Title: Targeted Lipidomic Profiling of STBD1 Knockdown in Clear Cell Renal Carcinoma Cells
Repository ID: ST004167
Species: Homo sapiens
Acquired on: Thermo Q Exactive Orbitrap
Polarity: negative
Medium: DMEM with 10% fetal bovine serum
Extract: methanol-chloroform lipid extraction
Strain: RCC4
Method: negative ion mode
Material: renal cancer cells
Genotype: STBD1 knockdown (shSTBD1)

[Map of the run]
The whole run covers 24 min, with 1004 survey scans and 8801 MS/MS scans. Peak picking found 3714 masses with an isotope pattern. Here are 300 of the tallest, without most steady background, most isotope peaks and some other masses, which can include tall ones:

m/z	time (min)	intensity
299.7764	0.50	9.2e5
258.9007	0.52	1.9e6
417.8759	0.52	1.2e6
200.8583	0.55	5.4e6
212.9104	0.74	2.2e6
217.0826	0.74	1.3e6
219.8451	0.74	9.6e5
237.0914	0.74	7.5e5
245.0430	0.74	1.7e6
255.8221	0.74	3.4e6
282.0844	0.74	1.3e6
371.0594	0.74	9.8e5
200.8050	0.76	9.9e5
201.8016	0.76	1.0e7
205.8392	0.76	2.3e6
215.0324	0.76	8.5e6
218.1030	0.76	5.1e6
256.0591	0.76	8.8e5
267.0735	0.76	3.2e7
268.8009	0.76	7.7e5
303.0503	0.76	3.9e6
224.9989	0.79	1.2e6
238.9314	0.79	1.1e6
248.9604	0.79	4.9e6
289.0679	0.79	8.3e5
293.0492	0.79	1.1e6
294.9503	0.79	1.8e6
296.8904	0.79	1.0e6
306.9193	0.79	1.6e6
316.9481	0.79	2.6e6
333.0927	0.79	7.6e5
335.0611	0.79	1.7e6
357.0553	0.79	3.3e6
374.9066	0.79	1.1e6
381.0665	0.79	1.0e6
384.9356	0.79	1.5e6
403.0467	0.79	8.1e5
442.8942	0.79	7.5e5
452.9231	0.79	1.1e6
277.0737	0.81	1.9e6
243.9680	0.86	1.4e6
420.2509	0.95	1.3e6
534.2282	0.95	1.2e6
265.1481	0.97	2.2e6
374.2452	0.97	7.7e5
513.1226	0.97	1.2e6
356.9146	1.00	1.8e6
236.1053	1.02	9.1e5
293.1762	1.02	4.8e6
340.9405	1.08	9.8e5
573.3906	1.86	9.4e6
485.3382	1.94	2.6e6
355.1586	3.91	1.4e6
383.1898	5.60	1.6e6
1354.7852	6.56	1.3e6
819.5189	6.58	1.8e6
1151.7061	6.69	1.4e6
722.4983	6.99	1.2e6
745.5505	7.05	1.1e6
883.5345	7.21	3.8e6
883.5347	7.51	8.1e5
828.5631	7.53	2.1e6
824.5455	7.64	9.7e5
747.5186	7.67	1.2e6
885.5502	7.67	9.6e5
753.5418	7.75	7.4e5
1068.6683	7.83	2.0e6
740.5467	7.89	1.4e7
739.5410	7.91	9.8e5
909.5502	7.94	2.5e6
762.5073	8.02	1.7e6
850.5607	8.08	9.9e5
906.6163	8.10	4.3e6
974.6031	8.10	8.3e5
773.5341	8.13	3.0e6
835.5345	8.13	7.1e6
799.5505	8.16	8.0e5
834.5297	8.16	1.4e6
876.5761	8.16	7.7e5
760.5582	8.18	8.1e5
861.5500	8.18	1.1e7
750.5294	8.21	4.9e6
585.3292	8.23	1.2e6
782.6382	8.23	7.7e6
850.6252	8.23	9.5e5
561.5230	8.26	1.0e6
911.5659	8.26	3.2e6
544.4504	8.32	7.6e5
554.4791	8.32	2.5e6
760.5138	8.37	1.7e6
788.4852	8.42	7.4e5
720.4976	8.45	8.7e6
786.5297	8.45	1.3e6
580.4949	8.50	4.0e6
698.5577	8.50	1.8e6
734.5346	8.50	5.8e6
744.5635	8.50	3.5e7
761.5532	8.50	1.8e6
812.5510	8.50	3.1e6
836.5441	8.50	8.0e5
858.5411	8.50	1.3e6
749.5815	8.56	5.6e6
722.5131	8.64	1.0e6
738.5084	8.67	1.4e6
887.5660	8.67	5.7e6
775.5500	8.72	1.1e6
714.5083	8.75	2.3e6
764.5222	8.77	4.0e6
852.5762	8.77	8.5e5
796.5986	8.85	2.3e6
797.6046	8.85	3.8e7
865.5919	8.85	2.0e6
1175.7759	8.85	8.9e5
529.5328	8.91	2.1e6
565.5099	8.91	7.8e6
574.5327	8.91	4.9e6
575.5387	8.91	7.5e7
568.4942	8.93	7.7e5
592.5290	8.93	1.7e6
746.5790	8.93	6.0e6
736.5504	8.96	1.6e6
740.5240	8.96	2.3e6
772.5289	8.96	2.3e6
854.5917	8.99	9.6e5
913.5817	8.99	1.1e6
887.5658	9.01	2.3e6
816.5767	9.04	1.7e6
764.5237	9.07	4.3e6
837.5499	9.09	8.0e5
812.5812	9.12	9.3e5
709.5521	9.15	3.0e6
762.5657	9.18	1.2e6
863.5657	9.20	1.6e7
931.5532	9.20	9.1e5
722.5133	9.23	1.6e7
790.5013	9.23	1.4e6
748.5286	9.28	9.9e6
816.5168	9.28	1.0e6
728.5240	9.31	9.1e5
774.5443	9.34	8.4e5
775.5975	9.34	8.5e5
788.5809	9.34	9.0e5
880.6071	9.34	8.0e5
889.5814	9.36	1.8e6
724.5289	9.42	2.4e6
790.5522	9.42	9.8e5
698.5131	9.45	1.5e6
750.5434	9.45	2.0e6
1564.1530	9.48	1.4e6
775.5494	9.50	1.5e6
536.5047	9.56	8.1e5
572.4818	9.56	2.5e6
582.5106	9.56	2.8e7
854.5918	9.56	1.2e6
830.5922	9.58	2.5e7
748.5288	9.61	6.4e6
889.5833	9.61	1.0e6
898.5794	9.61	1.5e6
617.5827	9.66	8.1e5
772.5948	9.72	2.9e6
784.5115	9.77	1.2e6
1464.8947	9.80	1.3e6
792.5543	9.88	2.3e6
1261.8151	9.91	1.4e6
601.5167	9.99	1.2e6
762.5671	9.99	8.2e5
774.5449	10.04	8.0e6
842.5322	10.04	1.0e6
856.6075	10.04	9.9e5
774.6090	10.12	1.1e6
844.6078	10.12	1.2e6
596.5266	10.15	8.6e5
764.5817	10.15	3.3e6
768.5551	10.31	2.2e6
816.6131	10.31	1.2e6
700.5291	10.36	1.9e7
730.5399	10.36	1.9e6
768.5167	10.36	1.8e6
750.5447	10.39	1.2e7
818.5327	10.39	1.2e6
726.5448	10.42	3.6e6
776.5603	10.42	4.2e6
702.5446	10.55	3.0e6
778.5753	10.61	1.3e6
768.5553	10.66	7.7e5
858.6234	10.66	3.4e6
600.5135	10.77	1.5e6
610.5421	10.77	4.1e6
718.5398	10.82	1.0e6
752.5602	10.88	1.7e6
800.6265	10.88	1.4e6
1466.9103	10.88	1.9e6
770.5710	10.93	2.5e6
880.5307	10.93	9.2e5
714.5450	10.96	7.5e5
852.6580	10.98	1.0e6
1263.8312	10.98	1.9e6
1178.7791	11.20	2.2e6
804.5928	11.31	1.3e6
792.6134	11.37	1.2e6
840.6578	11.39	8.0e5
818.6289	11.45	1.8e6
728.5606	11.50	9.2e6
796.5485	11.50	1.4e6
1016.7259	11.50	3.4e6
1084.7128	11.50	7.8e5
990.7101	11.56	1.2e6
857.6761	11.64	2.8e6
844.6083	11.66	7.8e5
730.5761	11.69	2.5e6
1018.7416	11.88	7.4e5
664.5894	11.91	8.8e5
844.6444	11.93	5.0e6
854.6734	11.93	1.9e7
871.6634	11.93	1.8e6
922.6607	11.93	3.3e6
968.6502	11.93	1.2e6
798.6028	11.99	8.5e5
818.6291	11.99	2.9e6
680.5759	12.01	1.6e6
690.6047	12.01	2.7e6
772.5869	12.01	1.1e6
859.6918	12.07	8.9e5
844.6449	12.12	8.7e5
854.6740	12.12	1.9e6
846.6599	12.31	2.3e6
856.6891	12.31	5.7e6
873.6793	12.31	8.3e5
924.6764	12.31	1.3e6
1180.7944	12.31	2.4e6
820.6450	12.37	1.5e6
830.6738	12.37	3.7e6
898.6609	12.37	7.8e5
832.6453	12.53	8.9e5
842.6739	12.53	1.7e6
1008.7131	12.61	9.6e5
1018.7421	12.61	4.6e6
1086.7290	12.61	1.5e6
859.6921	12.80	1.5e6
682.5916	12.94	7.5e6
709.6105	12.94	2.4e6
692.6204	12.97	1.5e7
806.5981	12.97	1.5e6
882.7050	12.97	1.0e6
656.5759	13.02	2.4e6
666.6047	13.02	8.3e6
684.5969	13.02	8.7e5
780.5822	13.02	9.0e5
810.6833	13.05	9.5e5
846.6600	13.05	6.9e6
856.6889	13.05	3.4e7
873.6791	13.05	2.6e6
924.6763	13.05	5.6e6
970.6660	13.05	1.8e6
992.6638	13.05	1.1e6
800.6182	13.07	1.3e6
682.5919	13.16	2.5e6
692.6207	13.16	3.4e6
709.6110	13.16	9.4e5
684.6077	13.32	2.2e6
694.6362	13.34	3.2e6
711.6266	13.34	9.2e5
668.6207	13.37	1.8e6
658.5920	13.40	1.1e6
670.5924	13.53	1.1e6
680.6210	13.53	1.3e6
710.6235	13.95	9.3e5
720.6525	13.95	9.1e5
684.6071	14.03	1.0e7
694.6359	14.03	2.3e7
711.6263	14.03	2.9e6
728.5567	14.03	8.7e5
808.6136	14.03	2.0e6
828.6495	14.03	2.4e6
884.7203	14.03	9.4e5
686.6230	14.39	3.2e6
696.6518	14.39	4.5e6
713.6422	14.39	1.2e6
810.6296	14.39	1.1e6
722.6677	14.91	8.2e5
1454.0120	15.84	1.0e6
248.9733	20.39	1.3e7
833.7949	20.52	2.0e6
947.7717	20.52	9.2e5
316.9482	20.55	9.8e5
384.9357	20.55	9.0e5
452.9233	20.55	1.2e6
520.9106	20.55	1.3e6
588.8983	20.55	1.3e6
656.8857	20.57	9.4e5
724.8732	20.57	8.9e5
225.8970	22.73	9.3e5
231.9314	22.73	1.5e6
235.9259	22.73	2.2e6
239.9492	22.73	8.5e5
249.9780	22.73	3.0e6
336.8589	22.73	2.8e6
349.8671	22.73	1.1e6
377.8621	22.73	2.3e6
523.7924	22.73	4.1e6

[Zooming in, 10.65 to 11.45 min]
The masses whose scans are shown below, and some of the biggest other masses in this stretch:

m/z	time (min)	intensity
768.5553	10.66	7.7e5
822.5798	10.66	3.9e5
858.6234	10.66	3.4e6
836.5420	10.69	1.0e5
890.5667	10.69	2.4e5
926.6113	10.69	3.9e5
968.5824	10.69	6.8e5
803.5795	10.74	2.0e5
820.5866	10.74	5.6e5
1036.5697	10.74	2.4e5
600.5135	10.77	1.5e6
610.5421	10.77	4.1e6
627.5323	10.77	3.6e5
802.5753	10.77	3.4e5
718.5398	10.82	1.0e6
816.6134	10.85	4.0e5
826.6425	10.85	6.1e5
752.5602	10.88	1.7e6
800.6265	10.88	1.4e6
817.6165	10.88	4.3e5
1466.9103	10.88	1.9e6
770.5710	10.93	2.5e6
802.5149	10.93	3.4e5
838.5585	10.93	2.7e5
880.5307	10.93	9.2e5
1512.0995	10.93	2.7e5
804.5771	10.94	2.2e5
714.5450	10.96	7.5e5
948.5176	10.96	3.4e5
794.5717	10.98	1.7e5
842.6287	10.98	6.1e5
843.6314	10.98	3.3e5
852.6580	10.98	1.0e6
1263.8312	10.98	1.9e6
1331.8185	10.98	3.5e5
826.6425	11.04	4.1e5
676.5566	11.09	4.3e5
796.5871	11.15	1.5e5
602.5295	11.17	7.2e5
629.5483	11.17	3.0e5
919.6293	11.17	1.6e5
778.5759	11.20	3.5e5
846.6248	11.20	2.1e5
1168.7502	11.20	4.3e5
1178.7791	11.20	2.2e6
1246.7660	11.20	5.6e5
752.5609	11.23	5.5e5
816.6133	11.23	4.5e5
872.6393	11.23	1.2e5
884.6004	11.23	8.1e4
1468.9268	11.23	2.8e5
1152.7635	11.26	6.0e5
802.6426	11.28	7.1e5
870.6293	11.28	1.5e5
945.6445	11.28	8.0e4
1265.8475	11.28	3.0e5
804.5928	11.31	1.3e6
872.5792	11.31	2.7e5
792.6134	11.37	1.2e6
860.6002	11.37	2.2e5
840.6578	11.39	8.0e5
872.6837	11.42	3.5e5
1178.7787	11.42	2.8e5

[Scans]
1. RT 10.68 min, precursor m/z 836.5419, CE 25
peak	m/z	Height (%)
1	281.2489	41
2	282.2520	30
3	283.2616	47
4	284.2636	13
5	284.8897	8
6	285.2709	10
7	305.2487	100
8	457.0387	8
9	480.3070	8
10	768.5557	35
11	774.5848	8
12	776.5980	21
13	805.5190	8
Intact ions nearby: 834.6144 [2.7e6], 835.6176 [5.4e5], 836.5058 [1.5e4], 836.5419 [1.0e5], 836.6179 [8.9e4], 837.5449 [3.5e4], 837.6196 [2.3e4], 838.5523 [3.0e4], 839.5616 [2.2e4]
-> Tentatively the lipid PE 38:3 (C43H80NO8P, [M-H+HCOONa]-). Another ion of the same compound would help confirm this. Estimated probability 0.52. The spectrum may be mixed.
Assigned peaks: 768.5557: C43H79NO8P- | 480.3070: C21H48NNaO7P- | 305.2487: C20H33O2- | 281.2489: C18H33O2-

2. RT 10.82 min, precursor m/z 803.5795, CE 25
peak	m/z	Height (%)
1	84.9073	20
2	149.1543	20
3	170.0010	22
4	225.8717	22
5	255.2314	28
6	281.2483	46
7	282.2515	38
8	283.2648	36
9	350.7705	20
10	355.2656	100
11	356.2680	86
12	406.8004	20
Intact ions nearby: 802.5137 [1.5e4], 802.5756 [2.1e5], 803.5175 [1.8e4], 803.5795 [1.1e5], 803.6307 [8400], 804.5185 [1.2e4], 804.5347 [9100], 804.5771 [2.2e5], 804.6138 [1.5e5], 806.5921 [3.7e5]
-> Composition C47H81NO7P-; not identified further. The selected precursor is its M+1 isotope peak.

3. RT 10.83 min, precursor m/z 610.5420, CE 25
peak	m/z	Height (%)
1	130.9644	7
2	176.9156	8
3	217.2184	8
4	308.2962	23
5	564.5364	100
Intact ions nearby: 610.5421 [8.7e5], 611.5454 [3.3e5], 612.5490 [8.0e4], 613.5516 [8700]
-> Composition C37H72NO5-; not identified further. Estimated probability 0.99. Likely class: Sphingolipids.
Assigned peaks: 564.5364: C36H70NO3- | 308.2962: C20H38NO-

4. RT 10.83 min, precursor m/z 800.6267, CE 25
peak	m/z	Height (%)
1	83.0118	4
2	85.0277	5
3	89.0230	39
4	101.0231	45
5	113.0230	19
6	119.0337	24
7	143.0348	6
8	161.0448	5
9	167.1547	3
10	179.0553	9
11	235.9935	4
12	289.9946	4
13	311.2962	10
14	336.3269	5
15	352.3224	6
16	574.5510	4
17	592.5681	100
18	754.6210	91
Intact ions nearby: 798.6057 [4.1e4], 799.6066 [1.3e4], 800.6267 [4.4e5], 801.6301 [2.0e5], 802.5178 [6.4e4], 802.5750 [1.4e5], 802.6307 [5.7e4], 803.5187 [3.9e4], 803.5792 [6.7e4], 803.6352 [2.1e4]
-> Composition C45H86NO10-; not identified further. Estimated probability 0.99.
Assigned peaks: 754.6210: C44H84NO8- | 592.5681: C38H74NO3- | 352.3224: C22H42NO2- | 336.3269: C22H42NO- | 311.2962: C20H39O2- | 179.0553: C6H11O6- | 161.0448: C6H9O5- | 143.0348: C6H7O4-

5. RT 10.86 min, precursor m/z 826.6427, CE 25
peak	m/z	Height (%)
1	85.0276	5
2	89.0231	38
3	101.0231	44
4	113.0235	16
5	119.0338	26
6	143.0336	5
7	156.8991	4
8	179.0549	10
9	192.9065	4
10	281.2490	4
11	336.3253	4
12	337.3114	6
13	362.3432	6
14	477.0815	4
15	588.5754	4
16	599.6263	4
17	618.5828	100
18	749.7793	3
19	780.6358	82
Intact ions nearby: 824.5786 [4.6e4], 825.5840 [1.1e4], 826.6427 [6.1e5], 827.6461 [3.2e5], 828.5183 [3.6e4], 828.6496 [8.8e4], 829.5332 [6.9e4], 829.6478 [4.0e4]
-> Composition C47H88NO10-; not identified further. Estimated probability 0.97.
Assigned peaks: 780.6358: C46H86NO8- | 618.5828: C40H76NO3- | 362.3432: C24H44NO- | 337.3114: C22H41O2- | 113.0235: C5H5O3-

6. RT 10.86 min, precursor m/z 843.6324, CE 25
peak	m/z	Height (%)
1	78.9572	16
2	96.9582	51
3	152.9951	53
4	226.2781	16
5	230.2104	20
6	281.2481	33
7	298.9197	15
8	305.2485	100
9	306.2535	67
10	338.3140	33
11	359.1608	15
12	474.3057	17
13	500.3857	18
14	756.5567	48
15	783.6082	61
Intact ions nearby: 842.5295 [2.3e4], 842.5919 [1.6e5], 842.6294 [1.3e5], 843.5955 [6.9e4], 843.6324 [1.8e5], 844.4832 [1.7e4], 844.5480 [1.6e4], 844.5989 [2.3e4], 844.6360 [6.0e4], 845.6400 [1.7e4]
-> Tentative composition C47H89NO9P-. The selected precursor is its M+1 isotope peak.

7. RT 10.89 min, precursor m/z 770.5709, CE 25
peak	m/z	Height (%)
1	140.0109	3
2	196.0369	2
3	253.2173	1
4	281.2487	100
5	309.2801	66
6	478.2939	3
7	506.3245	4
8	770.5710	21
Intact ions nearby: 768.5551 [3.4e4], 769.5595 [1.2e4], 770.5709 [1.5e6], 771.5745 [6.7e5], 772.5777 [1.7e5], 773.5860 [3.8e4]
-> [M-H]- of PE 18:1_20:1, C43H82NO8P (rule-based lipid annotation).
Assigned peaks: 770.5710: C43H81NO8P- precursor | 506.3245: C25H49NO7P- | 309.2801: C20H37O2- | 281.2487: C18H33O2-

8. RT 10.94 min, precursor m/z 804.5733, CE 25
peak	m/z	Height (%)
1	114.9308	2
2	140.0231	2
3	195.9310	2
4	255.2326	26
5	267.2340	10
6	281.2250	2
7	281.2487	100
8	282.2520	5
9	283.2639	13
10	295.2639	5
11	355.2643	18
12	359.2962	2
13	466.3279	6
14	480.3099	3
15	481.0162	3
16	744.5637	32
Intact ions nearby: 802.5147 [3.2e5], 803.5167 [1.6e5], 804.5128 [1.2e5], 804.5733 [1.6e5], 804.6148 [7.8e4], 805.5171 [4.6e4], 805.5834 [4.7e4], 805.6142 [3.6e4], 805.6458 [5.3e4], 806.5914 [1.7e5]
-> Composition C43H83NO10P-; not identified further. Estimated probability 0.99.
Assigned peaks: 355.2643: C24H35O2- | 295.2639: C19H35O2- | 283.2639: C18H35O2- | 281.2487: C18H33O2- | 255.2326: C16H31O2-

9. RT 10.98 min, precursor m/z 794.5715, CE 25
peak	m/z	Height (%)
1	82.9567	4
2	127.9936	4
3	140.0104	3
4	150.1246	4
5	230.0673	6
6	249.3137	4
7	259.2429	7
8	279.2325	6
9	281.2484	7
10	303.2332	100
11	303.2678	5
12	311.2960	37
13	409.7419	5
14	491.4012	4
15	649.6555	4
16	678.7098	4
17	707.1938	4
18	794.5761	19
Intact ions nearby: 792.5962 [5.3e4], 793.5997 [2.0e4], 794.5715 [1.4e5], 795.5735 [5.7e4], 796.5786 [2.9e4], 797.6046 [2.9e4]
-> Fragments are those of a phosphatidylethanolamine. Mass fits PE 20:0_20:4, C45H82NO8P, as [M-H]-.
Assigned peaks: 794.5761: C45H81NO8P- precursor | 311.2960: C20H39O2- | 303.2332: C20H31O2- | 281.2484: C18H33O2- | 279.2325: C18H31O2- | 259.2429: C19H31-

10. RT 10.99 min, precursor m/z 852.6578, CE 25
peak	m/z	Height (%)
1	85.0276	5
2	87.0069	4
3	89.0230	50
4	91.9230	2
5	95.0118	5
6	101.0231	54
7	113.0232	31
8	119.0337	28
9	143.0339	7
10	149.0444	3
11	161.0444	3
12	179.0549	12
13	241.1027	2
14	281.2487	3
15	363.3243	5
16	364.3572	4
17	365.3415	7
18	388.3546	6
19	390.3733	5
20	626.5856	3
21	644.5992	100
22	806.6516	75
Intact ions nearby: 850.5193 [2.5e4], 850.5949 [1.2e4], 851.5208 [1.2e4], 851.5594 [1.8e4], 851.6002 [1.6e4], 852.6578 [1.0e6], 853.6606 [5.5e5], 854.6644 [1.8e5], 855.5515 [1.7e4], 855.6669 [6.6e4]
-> Composition C49H90NO10-; not identified further. Estimated probability 0.99. Likely class: Sphingolipids.
Assigned peaks: 806.6516: C48H88NO8- | 644.5992: C42H78NO3- | 390.3733: C26H48NO- | 365.3415: C24H45O2-

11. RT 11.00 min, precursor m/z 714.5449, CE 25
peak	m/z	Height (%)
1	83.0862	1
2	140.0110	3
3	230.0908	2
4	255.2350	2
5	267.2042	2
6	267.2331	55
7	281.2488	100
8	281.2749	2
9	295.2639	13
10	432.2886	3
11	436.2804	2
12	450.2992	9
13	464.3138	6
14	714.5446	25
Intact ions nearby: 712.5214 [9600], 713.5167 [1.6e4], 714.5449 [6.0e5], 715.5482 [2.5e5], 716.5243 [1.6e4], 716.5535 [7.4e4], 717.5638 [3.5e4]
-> Likely formula C40H78NO7P ([M-H]-, ion C40H77NO7P-). Estimated probability 0.97. Likely class: Glycerophospholipids.
Assigned peaks: 714.5446: C40H77NO7P- precursor | 464.3138: C23H47NO6P- | 450.2992: C22H45NO6P- | 295.2639: C19H35O2- | 281.2488: C18H33O2- | 267.2331: C17H31O2-

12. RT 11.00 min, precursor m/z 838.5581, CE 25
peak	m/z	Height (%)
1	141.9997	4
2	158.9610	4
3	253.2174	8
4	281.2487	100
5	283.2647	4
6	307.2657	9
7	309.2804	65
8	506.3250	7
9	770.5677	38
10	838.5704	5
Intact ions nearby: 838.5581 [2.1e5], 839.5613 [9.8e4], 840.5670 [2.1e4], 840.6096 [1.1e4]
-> Comes out with scan 7, and the two masses fit one molecule, C43H82NO8P, as [M-H]- there and [M-H+HCOONa]- here. [M-H+HCOONa]- of PE 38:2, C43H82NO8P. Another ion of the same compound would help confirm this. Estimated probability 0.91.
Assigned peaks: 506.3250: C25H49NO7P- | 309.2804: C20H37O2- | 281.2487: C18H33O2- | 253.2174: C16H29O2-

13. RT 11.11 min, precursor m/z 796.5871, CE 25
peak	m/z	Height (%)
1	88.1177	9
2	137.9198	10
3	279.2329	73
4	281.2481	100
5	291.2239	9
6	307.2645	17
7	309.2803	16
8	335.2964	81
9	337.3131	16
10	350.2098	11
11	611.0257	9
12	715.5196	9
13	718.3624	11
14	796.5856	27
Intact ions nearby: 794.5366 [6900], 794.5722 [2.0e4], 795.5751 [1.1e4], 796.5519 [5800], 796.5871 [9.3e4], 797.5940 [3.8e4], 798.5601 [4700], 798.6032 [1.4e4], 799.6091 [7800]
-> Likely formula C45H84NO8P ([M-H]-, ion C45H83NO8P-). Estimated probability 0.96.
Assigned peaks: 796.5856: C45H83NO8P- precursor | 350.2098: C16H33NO5P- | 335.2964: C22H39O2- | 309.2803: C20H37O2- | 307.2645: C20H35O2- | 281.2481: C18H33O2- | 279.2329: C18H31O2-

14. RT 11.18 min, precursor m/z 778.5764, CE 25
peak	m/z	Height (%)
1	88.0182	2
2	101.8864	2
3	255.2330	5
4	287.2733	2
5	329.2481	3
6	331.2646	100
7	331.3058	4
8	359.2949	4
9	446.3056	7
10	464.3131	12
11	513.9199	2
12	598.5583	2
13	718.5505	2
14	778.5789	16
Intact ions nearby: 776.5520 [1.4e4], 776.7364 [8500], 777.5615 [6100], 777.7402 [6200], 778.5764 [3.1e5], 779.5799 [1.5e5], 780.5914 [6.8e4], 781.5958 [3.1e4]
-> [M-H]- of PE O-40:5, C45H82NO7P. Estimated probability 0.97.
Assigned peaks: 778.5789: C45H81NO7P- precursor | 331.2646: C22H35O2- | 255.2330: C16H31O2-

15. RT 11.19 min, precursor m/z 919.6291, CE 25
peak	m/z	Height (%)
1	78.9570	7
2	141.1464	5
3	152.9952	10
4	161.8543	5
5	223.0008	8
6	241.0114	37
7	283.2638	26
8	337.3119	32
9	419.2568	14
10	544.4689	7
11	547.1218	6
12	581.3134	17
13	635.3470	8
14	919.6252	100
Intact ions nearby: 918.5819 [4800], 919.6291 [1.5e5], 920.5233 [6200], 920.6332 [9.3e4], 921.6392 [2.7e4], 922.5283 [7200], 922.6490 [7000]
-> PI 18:0_22:1, C49H93O13P, [M-H]-; phosphatidylinositol by its class-specific fragments.
Assigned peaks: 919.6252: C49H92O13P- precursor | 419.2568: C21H40O6P- | 337.3119: C22H41O2- | 283.2638: C18H35O2- | 241.0114: C6H10O8P- | 223.0008: C6H8O7P- | 152.9952: C3H6O5P-

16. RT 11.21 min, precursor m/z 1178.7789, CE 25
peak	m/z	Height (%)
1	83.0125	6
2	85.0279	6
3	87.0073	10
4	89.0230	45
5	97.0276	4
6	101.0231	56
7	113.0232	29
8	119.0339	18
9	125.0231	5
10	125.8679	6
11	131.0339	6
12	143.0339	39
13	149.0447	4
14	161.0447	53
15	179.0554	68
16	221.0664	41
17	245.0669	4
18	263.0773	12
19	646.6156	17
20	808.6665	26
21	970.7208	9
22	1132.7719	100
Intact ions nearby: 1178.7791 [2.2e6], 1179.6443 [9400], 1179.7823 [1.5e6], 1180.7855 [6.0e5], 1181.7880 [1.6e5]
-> Composition C61H112NO20-; not identified further. Estimated probability 0.98. Likely class: Sphingolipids.
Assigned peaks: 1132.7719: C60H110NO18- | 970.7208: C54H100NO13- | 808.6665: C48H90NO8- | 263.0773: C10H15O8- | 245.0669: C10H13O7- | 221.0664: C8H13O7- | 179.0554: C6H11O6- | 161.0447: C6H9O5- | 149.0447: C5H9O5-

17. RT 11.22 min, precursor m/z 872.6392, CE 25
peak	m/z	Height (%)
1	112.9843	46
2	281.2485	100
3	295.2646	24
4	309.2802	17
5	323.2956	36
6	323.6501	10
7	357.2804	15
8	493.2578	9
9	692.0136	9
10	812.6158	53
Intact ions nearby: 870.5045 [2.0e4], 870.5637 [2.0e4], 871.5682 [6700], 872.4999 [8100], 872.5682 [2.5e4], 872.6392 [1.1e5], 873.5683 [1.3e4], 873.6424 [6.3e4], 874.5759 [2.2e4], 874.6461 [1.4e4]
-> PC 39:2, C47H90NO8P, [M+HCOO]-; phosphatidylcholine by its class-specific fragments. Sum composition; the individual chains are not resolved.
Assigned peaks: 812.6158: C46H87NO8P- | 493.2578: C23H42O9P- | 357.2804: C24H37O2- | 323.2956: C21H39O2- | 309.2802: C20H37O2- | 295.2646: C19H35O2- | 281.2485: C18H33O2-

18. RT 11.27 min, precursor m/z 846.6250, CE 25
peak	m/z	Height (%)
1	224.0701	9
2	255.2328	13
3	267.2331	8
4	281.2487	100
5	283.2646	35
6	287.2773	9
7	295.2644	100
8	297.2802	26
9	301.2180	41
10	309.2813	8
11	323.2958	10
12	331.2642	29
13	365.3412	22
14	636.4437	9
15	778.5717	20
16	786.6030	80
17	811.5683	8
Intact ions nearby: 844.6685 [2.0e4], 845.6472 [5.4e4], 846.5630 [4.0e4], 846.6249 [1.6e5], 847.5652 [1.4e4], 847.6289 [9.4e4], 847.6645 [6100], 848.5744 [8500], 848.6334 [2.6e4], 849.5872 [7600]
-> Fragments are those of a phosphatidylcholine. Mass fits PC 37:1, C45H88NO8P, as [M+HCOO]-.
Assigned peaks: 786.6030: C44H85NO8P- | 331.2642: C22H35O2- | 323.2958: C21H39O2- | 301.2180: C20H29O2- | 297.2802: C19H37O2- | 295.2644: C19H35O2- | 283.2646: C18H35O2- | 281.2487: C18H33O2- | 267.2331: C17H31O2- | 255.2328: C16H31O2- | 224.0701: C7H15NO5P-

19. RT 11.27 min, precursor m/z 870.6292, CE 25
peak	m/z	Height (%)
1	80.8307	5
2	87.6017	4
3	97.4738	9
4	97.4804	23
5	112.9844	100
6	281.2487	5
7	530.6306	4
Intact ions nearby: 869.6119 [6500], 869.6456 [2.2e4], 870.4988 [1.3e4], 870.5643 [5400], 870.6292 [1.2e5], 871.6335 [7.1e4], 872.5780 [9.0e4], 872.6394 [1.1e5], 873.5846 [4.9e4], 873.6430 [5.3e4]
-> Tentative composition C46H89NNaO12-. Another ion of the same compound would help confirm this.

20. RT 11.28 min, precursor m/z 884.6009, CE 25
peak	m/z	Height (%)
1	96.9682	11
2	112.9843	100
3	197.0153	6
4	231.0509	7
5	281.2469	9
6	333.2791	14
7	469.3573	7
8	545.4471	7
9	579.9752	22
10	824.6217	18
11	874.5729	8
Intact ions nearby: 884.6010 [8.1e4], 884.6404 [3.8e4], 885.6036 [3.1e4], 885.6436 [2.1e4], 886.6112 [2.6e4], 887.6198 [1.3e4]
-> Tentative composition C46H88NNaO11P-. Another ion of the same compound would help confirm this.

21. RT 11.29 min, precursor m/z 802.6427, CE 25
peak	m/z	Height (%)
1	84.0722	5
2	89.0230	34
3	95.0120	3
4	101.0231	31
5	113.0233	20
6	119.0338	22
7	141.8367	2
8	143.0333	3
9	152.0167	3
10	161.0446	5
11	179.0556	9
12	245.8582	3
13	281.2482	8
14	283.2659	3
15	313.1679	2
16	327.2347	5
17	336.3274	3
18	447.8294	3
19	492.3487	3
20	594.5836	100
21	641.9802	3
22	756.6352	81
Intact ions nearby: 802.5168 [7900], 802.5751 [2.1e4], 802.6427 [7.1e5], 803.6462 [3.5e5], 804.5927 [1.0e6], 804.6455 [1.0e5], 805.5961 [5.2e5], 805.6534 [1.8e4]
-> Composition C45H88NO10-; not identified further. Estimated probability 0.98.
Assigned peaks: 756.6352: C44H86NO8- | 594.5836: C38H76NO3- | 281.2482: C18H33O2- | 179.0556: C6H11O6- | 161.0446: C6H9O5-

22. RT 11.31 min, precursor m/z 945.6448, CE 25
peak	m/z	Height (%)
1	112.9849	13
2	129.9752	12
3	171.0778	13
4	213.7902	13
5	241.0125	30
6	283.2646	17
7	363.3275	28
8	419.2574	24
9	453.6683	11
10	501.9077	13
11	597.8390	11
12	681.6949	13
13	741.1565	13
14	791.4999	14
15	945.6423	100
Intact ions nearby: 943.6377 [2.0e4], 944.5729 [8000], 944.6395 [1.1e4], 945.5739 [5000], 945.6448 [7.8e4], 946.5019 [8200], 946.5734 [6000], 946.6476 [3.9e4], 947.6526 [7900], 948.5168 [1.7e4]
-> Lipid: PI 18:0_24:2 (C51H95O13P, [M-H]-).
Assigned peaks: 945.6423: C51H94O13P- precursor | 419.2574: C21H40O6P- | 363.3275: C24H43O2- | 283.2646: C18H35O2- | 241.0125: C6H10O8P-

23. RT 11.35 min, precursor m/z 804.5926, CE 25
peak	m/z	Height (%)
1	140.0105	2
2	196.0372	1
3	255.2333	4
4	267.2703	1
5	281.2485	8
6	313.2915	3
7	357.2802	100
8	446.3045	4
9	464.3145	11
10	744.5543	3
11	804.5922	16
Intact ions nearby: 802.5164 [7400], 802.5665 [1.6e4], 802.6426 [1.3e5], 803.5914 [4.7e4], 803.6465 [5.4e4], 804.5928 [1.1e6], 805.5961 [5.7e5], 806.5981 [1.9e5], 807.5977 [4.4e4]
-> Composition C47H83NO7P-; not identified further. Estimated probability 1.00.
Assigned peaks: 804.5922: C47H83NO7P- precursor | 464.3145: C23H47NO6P- | 446.3045: C23H45NO5P- | 357.2802: C24H37O2- | 281.2485: C18H33O2-

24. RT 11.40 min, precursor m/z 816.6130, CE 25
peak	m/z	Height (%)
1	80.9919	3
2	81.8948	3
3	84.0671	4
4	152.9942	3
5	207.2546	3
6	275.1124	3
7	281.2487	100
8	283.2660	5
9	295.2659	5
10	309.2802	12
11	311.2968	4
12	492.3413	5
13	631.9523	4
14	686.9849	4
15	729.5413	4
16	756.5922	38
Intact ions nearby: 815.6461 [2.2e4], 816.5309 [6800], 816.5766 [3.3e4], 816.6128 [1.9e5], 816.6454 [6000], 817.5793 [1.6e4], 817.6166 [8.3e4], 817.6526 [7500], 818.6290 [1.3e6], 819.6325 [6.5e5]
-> Likely formula C44H86NO7P ([M+HCOO]-, ion C45H87NO9P-). Estimated probability 0.96. Likely class: Glycerophospholipids.
Assigned peaks: 756.5922: C43H83NO7P- | 309.2802: C20H37O2- | 281.2487: C18H33O2-

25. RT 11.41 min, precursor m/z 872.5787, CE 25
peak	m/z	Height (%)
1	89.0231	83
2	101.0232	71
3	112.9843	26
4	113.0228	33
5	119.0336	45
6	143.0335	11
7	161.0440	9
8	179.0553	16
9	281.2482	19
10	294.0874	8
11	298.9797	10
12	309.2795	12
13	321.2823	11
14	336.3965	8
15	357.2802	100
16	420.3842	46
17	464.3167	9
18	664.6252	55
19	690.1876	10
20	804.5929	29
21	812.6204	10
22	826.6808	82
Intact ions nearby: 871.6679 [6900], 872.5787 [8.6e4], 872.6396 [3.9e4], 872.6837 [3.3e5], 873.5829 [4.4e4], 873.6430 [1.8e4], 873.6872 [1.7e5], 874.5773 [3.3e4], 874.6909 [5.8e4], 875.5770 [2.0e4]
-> [M-H+HCOONa]- of PE O-42:6, C47H84NO7P. Another ion of the same compound would help confirm this. Estimated probability 0.91.
Assigned peaks: 804.5929: C47H83NO7P- | 664.6252: C42H82NO4- | 464.3167: C30H42NO3- | 420.3842: C27H50NO2- | 357.2802: C24H37O2- | 309.2795: C20H37O2- | 294.0874: C12H18NNaO4P- | 281.2482: C18H33O2- | 179.0553: C6H11O6- | 161.0440: C4H10NaO5- | 143.0335: C4H8NaO4- | 113.0228: C3H6NaO3-

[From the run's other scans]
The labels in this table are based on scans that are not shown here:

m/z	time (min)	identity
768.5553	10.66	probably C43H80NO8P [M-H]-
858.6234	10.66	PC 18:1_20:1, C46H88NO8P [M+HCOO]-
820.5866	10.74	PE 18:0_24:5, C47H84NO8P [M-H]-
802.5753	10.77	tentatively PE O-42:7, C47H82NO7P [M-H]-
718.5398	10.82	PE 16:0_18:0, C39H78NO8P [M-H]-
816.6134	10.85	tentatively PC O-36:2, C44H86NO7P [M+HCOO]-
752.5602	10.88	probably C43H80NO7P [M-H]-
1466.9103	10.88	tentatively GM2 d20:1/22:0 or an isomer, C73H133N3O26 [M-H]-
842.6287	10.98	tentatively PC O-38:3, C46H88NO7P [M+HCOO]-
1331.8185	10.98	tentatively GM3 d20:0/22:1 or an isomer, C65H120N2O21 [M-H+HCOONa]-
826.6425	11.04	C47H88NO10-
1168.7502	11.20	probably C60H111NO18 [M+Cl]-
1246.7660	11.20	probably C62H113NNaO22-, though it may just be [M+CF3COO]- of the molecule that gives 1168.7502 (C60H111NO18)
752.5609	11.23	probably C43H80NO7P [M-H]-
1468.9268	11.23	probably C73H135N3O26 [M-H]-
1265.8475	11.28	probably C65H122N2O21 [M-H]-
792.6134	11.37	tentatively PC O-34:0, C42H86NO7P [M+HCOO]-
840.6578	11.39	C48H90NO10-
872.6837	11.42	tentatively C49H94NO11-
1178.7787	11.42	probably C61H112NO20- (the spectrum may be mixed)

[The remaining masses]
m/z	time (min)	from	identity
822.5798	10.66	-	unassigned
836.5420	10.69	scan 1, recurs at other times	tentatively PE 38:3, C43H80NO8P [M-H+HCOONa]- (the spectrum may be mixed) (perhaps background, or a peak's tail)
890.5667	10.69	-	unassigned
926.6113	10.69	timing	probably [M+HCOO+HCOONa]- of the molecule that gives 858.6234 (PC 18:1_20:1)
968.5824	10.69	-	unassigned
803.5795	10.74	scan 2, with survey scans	probably an isotope peak of 802.5753
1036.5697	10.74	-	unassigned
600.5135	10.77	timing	probably [M+Cl]- of the molecule that gives 610.5421 (C36H71NO3)
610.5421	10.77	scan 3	C37H72NO5-, which with 600.5135 and 627.5323 fits [M+HCOO]- of C36H71NO3
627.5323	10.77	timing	probably [M+NO3]- of the molecule that gives 610.5421 (C36H71NO3)
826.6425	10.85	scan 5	C47H88NO10-
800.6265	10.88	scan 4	C45H86NO10-
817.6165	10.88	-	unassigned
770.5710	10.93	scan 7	PE 18:1_20:1, C43H82NO8P [M-H]-
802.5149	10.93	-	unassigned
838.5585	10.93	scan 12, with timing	probably [M-H+HCOONa]- of the molecule that gives 770.5710 (PE 18:1_20:1)
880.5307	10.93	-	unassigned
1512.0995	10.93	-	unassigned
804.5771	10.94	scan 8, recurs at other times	C43H83NO10P- (perhaps background, or a peak's tail)
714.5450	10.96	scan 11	probably C40H78NO7P [M-H]-
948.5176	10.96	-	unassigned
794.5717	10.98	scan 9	PE 20:0_20:4, C45H82NO8P [M-H]-
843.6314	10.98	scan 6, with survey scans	probably an isotope peak of 842.6287
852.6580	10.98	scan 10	C49H90NO10-
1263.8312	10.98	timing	probably [M-H]- of the molecule that gives 1331.8185 (tentatively GM3 d20:0/22:1 or an isomer)
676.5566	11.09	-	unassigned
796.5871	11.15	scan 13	probably C45H84NO8P [M-H]-
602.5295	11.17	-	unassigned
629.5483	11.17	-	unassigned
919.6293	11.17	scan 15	PI 18:0_22:1, C49H93O13P [M-H]-
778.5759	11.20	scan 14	PE O-40:5, C45H82NO7P [M-H]-
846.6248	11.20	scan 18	PC 37:1, C45H88NO8P [M+HCOO]-
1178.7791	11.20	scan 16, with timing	probably [M+HCOO]- of the molecule that gives 1168.7502 (C60H111NO18)
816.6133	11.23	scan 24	probably C44H86NO7P [M+HCOO]-
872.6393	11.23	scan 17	PC 39:2, C47H90NO8P [M+HCOO]-
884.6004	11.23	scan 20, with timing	probably [M+HCOO+HCOONa]- of the molecule that gives 816.6133 (C44H86NO7P)
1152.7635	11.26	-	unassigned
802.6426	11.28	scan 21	C45H88NO10-
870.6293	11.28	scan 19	tentatively C46H89NNaO12-
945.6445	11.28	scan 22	PI 18:0_24:2, C51H95O13P [M-H]-
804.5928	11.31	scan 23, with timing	probably [M-H]- of the molecule that gives 872.5792 (likely PE O-42:6)
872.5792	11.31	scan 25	likely PE O-42:6, C47H84NO7P [M-H+HCOONa]-
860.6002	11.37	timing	probably [M+HCOO+HCOONa]- of the molecule that gives 792.6134 (tentatively PC O-34:0)

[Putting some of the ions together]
- At 10.66 min, 2 masses probably come from one molecule, PC 18:1_20:1 (C46H88NO8P): 858.6234 [M+HCOO]- and 926.6113 [M+HCOO+HCOONa]-.
- At 10.77 min, 3 masses probably come from one molecule, C36H71NO3: 610.5421 [M+HCOO]-, 600.5135 [M+Cl]- and 627.5323 [M+NO3]-.
- At 10.93 min, 2 masses probably come from one molecule, PE 18:1_20:1 (C43H82NO8P): 770.5710 [M-H]- and 838.5585 [M-H+HCOONa]-.
- At 10.98 min, 2 masses probably come from one molecule, tentatively GM3 d20:0/22:1 or an isomer (C65H120N2O21): 1331.8185 [M-H+HCOONa]- and 1263.8312 [M-H]-.
- At 11.20 min, 2 masses probably come from one molecule, C60H111NO18: 1168.7502 [M+Cl]- and 1178.7791 [M+HCOO]-.
- At 11.23 min, 2 masses probably come from one molecule, C44H86NO7P: 816.6133 [M+HCOO]- and 884.6004 [M+HCOO+HCOONa]-.
- At 11.31 min, 2 masses probably come from one molecule, likely PE O-42:6 (C47H84NO7P): 872.5792 [M-H+HCOONa]- and 804.5928 [M-H]-.
- At 11.37 min, 2 masses probably come from one molecule, tentatively PC O-34:0 (C42H86NO7P): 792.6134 [M+HCOO]- and 860.6002 [M+HCOO+HCOONa]-.